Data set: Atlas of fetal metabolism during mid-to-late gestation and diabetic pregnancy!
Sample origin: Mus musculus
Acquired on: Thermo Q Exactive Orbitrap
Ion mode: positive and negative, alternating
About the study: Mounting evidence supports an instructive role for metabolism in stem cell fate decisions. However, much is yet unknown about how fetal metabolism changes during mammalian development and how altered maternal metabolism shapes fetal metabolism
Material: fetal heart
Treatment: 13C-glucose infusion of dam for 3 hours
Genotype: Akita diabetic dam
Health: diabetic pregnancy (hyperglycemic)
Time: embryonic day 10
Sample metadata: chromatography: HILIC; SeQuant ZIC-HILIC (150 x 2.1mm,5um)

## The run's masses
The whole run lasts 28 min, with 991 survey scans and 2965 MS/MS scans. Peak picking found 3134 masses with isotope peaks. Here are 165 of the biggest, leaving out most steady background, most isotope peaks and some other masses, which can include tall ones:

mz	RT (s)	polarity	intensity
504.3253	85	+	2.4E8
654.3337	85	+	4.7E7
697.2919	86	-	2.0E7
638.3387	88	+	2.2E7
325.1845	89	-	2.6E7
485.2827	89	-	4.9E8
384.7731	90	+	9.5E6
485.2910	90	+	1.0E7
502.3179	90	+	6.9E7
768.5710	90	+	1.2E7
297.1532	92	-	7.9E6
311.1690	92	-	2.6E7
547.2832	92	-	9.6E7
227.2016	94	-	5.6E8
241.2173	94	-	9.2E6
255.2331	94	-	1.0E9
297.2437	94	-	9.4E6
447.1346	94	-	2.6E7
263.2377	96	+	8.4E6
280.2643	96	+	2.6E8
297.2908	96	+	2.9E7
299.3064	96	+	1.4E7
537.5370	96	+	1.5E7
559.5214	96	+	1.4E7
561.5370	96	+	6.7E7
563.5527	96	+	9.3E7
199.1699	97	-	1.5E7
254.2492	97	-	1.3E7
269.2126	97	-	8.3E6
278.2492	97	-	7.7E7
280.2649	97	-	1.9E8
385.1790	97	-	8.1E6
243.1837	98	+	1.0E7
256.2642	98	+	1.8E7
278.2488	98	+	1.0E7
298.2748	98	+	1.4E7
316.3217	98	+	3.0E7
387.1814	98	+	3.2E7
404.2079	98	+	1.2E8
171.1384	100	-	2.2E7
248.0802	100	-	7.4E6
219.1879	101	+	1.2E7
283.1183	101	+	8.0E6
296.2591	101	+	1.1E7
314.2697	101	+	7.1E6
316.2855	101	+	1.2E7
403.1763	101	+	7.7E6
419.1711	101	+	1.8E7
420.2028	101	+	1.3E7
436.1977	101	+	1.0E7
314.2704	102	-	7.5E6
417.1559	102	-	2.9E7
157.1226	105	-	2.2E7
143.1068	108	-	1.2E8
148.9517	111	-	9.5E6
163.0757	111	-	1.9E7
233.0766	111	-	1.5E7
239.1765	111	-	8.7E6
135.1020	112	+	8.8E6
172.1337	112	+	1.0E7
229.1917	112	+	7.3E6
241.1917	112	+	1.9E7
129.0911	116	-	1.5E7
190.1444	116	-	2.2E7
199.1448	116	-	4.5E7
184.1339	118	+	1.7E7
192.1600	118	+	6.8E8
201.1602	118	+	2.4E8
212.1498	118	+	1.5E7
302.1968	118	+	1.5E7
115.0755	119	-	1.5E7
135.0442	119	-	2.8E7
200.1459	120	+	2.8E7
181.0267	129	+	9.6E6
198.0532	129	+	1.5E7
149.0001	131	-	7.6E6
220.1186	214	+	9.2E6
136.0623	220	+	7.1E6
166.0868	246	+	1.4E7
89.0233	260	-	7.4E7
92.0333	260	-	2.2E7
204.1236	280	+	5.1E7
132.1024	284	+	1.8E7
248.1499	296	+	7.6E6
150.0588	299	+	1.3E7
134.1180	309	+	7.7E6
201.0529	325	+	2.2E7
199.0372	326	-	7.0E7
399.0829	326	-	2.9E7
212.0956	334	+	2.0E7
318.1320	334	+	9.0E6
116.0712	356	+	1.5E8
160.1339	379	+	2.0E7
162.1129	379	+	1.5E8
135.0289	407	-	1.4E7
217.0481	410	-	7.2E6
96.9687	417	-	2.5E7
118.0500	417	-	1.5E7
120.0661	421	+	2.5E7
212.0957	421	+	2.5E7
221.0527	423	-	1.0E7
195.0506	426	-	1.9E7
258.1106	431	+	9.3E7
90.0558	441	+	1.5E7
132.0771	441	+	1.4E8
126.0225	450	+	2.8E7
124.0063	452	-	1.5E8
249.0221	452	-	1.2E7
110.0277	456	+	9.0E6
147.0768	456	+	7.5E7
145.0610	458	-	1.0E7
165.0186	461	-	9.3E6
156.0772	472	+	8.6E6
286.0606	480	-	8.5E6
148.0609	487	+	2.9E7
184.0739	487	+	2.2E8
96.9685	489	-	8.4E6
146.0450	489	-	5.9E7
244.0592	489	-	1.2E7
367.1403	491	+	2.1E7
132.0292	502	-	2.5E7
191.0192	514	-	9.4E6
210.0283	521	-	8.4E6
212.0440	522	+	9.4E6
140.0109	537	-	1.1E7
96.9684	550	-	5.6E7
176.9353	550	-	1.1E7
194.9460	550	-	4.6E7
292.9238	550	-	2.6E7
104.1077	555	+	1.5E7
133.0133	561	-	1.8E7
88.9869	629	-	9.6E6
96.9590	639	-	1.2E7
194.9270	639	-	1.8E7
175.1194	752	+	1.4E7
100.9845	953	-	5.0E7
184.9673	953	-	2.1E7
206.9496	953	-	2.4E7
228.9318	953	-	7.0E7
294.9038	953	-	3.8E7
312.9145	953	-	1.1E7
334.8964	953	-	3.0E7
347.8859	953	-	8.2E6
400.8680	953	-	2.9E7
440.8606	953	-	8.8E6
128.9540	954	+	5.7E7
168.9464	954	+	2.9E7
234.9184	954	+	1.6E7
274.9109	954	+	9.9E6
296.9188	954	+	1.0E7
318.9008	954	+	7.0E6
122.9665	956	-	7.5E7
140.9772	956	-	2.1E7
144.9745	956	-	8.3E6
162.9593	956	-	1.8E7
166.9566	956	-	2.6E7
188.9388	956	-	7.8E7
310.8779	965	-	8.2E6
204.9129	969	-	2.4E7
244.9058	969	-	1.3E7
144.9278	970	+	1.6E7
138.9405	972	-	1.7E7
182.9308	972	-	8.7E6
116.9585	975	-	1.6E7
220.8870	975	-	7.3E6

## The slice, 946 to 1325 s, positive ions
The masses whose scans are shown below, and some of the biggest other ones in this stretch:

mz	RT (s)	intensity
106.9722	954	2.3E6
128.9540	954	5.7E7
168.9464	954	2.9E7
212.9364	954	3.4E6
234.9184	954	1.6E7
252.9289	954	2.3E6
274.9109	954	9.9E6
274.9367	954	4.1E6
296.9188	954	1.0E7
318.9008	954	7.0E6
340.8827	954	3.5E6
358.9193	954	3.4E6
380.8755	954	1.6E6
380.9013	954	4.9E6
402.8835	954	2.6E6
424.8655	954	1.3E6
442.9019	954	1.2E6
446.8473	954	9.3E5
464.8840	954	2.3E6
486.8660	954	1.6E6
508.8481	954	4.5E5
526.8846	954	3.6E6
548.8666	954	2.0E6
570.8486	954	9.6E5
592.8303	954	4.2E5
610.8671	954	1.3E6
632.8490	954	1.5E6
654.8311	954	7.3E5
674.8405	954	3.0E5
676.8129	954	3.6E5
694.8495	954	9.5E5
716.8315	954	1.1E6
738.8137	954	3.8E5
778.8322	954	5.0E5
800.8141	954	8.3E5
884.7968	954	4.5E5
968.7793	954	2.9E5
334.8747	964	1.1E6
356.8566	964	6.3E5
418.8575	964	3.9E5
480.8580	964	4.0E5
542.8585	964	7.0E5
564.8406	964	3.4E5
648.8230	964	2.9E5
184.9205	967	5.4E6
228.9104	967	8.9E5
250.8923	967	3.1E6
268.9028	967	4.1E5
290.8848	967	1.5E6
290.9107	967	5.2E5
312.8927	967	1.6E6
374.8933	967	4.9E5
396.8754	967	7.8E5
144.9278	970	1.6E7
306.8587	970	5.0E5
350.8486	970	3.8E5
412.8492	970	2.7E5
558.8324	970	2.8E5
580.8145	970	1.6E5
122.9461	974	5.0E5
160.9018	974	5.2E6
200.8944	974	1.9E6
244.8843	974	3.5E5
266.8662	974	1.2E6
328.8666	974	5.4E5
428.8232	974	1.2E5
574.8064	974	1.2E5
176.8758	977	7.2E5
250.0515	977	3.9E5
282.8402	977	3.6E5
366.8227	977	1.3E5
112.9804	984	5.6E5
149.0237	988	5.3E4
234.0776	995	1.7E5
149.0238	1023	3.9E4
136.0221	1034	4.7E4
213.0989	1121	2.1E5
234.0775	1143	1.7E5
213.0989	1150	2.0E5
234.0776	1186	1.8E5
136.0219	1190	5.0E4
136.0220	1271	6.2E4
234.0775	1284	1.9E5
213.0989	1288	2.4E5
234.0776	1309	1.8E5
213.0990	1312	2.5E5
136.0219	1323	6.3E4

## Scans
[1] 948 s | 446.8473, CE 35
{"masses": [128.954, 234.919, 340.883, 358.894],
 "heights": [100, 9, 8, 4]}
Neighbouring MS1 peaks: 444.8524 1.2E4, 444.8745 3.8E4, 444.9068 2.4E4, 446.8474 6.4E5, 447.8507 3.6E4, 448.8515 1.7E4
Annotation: Likely inorganic or metal-containing ion. Estimated probability 0.80.

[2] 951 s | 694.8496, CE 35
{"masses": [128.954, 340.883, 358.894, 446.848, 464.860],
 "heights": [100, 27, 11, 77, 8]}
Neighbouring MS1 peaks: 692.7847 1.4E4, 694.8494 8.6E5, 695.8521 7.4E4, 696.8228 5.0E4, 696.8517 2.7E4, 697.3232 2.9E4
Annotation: Likely inorganic or metal-containing ion. Estimated probability 0.80.

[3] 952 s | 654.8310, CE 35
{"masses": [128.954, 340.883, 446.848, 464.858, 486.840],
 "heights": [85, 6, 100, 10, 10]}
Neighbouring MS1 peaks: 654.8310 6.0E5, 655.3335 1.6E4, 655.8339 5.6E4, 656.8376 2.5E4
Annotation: Likely inorganic or metal-containing ion. Estimated probability 0.80.

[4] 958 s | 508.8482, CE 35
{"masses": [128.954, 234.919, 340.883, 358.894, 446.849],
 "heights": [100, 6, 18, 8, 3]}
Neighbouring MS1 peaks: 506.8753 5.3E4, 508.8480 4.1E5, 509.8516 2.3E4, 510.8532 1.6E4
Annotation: Likely inorganic or metal-containing ion. Estimated probability 0.80.

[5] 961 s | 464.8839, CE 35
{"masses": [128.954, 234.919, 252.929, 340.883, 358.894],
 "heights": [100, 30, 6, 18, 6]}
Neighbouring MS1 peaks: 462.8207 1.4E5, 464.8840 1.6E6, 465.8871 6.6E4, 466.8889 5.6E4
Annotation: Likely inorganic or metal-containing ion. Estimated probability 0.80.

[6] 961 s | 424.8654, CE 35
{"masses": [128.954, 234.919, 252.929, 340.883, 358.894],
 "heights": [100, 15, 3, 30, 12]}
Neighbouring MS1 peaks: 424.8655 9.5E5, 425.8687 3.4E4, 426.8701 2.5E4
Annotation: Likely inorganic or metal-containing ion. Estimated probability 0.80.

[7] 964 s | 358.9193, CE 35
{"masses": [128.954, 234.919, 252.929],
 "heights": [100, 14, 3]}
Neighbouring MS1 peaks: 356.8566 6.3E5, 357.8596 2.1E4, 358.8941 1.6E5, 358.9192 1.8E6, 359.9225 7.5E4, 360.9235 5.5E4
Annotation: Likely inorganic or metal-containing ion. Estimated probability 0.80.

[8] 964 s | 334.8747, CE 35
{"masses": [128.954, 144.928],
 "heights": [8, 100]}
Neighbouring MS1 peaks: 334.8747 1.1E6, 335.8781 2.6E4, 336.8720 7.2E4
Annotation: Likely inorganic or metal-containing ion. Estimated probability 0.80.

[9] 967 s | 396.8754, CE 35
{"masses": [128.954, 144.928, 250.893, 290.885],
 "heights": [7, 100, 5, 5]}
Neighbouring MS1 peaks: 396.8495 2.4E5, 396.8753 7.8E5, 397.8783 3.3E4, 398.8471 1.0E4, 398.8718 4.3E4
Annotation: Likely inorganic or metal-containing ion. Estimated probability 0.80.

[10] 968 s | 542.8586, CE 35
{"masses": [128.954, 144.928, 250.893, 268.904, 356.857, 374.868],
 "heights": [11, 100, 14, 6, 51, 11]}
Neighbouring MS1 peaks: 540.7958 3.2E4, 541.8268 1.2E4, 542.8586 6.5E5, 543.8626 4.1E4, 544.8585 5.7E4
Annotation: Likely inorganic or metal-containing ion. Estimated probability 0.80.

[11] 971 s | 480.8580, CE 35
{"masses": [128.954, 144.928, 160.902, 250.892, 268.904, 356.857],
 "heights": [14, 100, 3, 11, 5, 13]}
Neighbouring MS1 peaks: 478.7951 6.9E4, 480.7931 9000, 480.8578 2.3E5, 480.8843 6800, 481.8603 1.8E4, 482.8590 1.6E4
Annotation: Likely inorganic or metal-containing ion. Estimated probability 0.80.

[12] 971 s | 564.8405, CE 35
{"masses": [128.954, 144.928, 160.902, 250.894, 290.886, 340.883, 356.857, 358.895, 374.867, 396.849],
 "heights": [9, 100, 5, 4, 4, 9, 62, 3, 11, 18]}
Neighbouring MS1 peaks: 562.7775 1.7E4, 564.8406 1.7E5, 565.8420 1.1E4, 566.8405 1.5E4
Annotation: Likely inorganic or metal-containing ion. Estimated probability 0.80.

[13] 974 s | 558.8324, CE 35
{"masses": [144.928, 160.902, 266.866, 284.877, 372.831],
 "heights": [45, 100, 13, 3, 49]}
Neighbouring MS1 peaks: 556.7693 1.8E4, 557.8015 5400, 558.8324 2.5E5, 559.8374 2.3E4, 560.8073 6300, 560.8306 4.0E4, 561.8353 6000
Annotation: Likely inorganic or metal-containing ion. Estimated probability 0.80.

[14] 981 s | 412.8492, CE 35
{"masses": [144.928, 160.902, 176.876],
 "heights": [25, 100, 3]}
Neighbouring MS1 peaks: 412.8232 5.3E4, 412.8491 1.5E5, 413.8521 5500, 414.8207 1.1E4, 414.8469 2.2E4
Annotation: Likely inorganic or metal-containing ion. Estimated probability 0.80.

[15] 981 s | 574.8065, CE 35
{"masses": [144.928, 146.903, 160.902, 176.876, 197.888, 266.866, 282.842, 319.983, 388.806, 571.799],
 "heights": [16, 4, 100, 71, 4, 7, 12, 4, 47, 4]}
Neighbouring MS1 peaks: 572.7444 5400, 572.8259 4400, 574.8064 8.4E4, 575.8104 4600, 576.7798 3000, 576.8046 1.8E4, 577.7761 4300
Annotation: Likely inorganic or metal-containing ion. Estimated probability 0.80.

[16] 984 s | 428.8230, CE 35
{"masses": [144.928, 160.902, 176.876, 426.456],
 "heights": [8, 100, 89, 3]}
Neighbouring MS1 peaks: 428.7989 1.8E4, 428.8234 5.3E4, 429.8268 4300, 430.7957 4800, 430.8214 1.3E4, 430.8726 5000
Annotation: Likely inorganic or metal-containing ion. Estimated probability 0.80.

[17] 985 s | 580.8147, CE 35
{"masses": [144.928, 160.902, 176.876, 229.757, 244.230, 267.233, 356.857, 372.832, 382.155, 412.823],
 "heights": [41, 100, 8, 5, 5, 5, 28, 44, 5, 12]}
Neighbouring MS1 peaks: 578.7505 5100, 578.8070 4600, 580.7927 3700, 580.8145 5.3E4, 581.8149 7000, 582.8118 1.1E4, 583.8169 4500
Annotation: Likely inorganic or metal-containing ion. Estimated probability 0.80.

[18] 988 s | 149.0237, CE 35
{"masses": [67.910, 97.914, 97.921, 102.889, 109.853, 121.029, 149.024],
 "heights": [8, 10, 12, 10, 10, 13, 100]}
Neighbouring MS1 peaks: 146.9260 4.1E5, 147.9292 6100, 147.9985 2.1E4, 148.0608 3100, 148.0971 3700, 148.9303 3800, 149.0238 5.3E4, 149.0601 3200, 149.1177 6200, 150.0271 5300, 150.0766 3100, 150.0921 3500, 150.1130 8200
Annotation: Tentative composition C8H5O3+.

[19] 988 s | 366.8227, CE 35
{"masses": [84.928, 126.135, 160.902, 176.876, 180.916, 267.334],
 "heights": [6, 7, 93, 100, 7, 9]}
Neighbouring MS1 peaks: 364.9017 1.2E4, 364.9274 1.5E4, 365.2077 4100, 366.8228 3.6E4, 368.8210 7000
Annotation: Likely inorganic or metal-containing ion. Estimated probability 0.65.

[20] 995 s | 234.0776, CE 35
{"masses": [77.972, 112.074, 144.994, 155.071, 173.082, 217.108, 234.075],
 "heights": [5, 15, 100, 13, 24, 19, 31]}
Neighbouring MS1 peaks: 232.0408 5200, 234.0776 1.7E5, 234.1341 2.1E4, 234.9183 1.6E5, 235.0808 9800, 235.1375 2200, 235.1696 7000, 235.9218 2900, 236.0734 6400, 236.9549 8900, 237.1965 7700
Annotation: Tentatively C[N+](C)(CCO)CCCS(=O)(=O)[O-] (C7H17NO4S, [M+Na]+). Estimated probability 0.59.
Peaks:
  m/z 112.074 C4H11NNaO+ loss of C3H6O3S
  m/z 144.994 C3H6NaO3S+ loss of C4H11NO
Candidates for C7H17NO4S [M+Na]+, with the chance of each:
  0.59 C[N+](C)(CCO)CCCS(=O)(=O)[O-]
  0.41 not listed

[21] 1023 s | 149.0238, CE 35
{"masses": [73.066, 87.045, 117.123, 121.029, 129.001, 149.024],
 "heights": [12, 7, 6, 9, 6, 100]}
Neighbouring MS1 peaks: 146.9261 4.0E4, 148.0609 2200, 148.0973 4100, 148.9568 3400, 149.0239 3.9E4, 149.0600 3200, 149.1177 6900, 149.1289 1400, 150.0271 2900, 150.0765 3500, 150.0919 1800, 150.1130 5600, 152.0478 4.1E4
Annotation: Tentative composition C8H5O3+.

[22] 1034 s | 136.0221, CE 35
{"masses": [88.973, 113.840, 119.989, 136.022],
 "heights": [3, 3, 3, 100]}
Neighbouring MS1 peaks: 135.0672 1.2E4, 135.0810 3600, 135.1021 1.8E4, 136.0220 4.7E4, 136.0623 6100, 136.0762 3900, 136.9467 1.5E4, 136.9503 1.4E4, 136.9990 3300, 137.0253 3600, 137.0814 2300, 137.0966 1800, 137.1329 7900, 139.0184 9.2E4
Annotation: Tentative composition C7H6NS+.

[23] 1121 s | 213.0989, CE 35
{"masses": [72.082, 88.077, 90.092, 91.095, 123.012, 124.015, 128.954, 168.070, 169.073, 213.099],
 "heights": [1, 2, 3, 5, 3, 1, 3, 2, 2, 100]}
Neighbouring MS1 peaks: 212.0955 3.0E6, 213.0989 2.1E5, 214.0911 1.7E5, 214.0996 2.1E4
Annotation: Composition C7H18NO4S+; not identified further. What was isolated is the M+1 isotope of that ion.

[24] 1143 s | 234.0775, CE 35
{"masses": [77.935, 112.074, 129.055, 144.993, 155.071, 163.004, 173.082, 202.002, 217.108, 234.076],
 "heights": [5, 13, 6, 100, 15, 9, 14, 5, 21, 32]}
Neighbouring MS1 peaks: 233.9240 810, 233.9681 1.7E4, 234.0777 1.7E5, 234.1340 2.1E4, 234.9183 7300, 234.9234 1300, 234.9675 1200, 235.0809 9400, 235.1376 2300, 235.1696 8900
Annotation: Tentatively C[N+](C)(CCO)CCCS(=O)(=O)[O-] (C7H17NO4S, [M+Na]+). Estimated probability 0.58. Likely class: Organic sulfonic acids and derivatives.
Peaks:
  m/z 112.074 C4H11NNaO+ loss of C3H6O3S
  m/z 129.055 C6H9O3+
  m/z 144.993 C3H6NaO3S+ loss of C4H11NO
  m/z 163.004 C3H8NaO4S+ loss of C4H9N
  m/z 234.076 precursor
Candidates for C7H17NO4S [M+Na]+, with the chance of each:
  0.58 C[N+](C)(CCO)CCCS(=O)(=O)[O-]
  0.42 not listed

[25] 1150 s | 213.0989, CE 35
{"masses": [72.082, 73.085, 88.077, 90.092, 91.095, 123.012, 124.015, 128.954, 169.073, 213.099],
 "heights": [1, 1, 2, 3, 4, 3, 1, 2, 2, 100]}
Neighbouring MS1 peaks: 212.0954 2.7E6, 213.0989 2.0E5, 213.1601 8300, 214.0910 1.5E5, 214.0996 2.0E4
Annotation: Composition C7H18NO4S+; not identified further. What was isolated is the M+1 isotope of that ion.

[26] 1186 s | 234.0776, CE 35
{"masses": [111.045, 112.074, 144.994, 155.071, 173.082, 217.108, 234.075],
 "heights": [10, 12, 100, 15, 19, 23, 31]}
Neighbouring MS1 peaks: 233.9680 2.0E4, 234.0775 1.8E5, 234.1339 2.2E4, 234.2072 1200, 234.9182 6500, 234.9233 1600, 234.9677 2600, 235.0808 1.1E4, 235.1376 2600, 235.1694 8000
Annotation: Tentatively C[N+](C)(CCO)CCCS(=O)(=O)[O-] (C7H17NO4S, [M+Na]+). Estimated probability 0.59.
Peaks:
  m/z 111.045 C6H7O2+
  m/z 112.074 C4H11NNaO+ loss of C3H6O3S
  m/z 144.994 C3H6NaO3S+ loss of C4H11NO
Candidates for C7H17NO4S [M+Na]+, with the chance of each:
  0.59 C[N+](C)(CCO)CCCS(=O)(=O)[O-]
  0.41 not listed

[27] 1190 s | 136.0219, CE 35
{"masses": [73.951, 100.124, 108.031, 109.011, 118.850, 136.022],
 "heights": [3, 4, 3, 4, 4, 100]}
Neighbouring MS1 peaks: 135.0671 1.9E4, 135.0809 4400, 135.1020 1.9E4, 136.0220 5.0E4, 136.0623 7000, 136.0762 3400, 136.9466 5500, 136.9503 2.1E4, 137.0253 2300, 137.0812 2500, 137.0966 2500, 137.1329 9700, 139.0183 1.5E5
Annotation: Tentative composition C7H6NS+.

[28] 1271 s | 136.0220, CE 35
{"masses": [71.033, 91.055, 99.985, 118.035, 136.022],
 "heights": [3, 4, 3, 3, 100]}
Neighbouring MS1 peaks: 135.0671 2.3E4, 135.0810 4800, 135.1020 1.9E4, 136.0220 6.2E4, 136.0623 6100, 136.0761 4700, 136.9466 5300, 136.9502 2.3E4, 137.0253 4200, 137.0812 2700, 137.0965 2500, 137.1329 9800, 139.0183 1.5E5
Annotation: Tentative composition C7H6NS+.

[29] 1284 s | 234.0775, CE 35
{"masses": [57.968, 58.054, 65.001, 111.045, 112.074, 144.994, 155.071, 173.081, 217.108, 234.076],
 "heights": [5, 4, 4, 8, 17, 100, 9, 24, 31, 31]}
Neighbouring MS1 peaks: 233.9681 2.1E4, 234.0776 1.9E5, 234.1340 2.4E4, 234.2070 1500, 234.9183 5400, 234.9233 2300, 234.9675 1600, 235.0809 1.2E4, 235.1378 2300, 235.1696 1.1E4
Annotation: Tentatively C[N+](C)(CCO)CCCS(=O)(=O)[O-] (C7H17NO4S, [M+Na]+). Estimated probability 0.59.
Peaks:
  m/z 111.045 C6H7O2+
  m/z 112.074 C4H11NNaO+ loss of C3H6O3S
  m/z 144.994 C3H6NaO3S+ loss of C4H11NO
Candidates for C7H17NO4S [M+Na]+, with the chance of each:
  0.59 C[N+](C)(CCO)CCCS(=O)(=O)[O-]
  0.41 not listed

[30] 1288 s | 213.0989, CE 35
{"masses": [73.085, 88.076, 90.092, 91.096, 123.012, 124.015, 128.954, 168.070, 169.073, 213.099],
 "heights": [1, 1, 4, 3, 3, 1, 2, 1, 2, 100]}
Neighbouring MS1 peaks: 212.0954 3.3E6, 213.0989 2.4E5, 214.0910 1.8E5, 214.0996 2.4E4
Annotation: Composition C7H18NO4S+; not identified further. What was isolated is the M+1 isotope of that ion.

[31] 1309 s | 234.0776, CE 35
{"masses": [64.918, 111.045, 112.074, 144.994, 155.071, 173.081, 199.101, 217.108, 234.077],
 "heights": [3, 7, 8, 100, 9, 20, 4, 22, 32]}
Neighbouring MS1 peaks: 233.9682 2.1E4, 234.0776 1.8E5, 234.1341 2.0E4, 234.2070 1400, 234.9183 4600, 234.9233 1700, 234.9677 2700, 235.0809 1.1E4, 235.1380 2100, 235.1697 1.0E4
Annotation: Tentatively C[N+](C)(CCO)CCCS(=O)(=O)[O-] (C7H17NO4S, [M+Na]+). Estimated probability 0.59. Likely class: Organic sulfonic acids and derivatives.
Peaks:
  m/z 111.045 C6H7O2+
  m/z 112.074 C4H11NNaO+ loss of C3H6O3S
  m/z 144.994 C3H6NaO3S+ loss of C4H11NO
  m/z 234.077 precursor
Candidates for C7H17NO4S [M+Na]+, with the chance of each:
  0.59 C[N+](C)(CCO)CCCS(=O)(=O)[O-]
  0.41 not listed

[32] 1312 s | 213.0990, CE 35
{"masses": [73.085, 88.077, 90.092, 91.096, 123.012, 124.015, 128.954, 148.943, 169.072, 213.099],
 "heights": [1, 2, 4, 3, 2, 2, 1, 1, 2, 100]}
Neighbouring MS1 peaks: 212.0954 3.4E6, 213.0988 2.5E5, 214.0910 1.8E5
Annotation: Composition C7H18NO4S+; not identified further. What was isolated is the M+1 isotope of that ion.

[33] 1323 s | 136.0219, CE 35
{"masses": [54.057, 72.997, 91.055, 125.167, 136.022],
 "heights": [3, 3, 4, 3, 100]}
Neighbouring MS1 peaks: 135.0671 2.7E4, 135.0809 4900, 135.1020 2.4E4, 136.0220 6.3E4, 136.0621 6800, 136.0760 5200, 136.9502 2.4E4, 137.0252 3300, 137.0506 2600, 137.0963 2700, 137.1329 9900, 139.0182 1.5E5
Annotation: Tentative composition C7H6NS+.

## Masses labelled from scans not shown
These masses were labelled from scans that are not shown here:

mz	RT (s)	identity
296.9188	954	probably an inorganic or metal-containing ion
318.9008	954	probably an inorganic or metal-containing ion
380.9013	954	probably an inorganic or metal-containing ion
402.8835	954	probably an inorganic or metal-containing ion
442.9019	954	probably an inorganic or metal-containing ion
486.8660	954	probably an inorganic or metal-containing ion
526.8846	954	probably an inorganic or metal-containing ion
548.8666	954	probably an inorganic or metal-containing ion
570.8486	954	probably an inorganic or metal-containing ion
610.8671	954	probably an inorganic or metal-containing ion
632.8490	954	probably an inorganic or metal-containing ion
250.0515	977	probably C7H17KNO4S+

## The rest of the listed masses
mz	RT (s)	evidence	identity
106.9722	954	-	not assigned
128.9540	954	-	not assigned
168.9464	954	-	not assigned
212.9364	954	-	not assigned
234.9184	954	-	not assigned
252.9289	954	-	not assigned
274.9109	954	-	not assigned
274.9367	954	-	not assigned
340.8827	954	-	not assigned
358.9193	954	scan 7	probably an inorganic or metal-containing ion
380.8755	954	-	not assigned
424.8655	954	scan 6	probably an inorganic or metal-containing ion
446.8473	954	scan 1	probably an inorganic or metal-containing ion
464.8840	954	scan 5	probably an inorganic or metal-containing ion
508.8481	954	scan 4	probably an inorganic or metal-containing ion
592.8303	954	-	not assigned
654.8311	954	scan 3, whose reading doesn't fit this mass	not assigned
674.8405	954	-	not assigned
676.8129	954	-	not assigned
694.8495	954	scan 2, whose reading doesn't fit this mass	not assigned
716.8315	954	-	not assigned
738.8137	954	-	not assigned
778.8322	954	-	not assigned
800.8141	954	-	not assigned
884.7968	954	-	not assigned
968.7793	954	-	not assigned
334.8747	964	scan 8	probably an inorganic or metal-containing ion
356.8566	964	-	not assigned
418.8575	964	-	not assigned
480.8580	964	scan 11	probably an inorganic or metal-containing ion
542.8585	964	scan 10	probably an inorganic or metal-containing ion
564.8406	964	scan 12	probably an inorganic or metal-containing ion
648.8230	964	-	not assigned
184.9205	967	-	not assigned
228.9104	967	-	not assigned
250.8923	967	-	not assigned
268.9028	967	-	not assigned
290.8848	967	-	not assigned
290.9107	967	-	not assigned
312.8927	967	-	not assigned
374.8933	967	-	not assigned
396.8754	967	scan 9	probably an inorganic or metal-containing ion
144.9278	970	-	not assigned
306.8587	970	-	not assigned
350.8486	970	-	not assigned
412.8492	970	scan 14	probably an inorganic or metal-containing ion
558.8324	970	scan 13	probably an inorganic or metal-containing ion
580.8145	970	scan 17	probably an inorganic or metal-containing ion
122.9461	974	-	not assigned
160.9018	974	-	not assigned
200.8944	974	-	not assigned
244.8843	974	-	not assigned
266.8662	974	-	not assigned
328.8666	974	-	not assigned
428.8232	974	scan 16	probably an inorganic or metal-containing ion
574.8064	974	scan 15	probably an inorganic or metal-containing ion
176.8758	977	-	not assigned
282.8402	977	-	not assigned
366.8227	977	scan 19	probably an inorganic or metal-containing ion
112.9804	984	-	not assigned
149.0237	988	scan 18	tentatively C8H5O3+
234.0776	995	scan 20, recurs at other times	tentatively C[N+](C)(CCO)CCCS(=O)(=O)[O-], C7H17NO4S [M+Na]+, usually a lab contaminant (perhaps background, or a peak's tail)
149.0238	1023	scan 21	tentatively C8H5O3+
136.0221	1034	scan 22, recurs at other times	tentatively C7H6NS+ (perhaps background, or a peak's tail)
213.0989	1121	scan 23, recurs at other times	perhaps an isotope peak of C7H18NO4S+ (perhaps background, or a peak's tail)
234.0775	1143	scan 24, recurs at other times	tentatively C[N+](C)(CCO)CCCS(=O)(=O)[O-], C7H17NO4S [M+Na]+, usually a lab contaminant (perhaps background, or a peak's tail)
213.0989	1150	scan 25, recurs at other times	perhaps an isotope peak of C7H18NO4S+ (perhaps background, or a peak's tail)
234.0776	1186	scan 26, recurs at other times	tentatively C[N+](C)(CCO)CCCS(=O)(=O)[O-], C7H17NO4S [M+Na]+, usually a lab contaminant (perhaps background, or a peak's tail)
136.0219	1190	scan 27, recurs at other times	tentatively C7H6NS+ (perhaps background, or a peak's tail)
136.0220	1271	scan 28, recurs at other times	tentatively C7H6NS+ (perhaps background, or a peak's tail)
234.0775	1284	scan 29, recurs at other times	tentatively C[N+](C)(CCO)CCCS(=O)(=O)[O-], C7H17NO4S [M+Na]+, usually a lab contaminant (perhaps background, or a peak's tail)
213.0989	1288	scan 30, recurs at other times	perhaps an isotope peak of C7H18NO4S+ (perhaps background, or a peak's tail)
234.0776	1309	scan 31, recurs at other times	tentatively C[N+](C)(CCO)CCCS(=O)(=O)[O-], C7H17NO4S [M+Na]+, usually a lab contaminant (perhaps background, or a peak's tail)
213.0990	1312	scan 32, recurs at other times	perhaps an isotope peak of C7H18NO4S+ (perhaps background, or a peak's tail)
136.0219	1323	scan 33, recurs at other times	tentatively C7H6NS+ (perhaps background, or a peak's tail)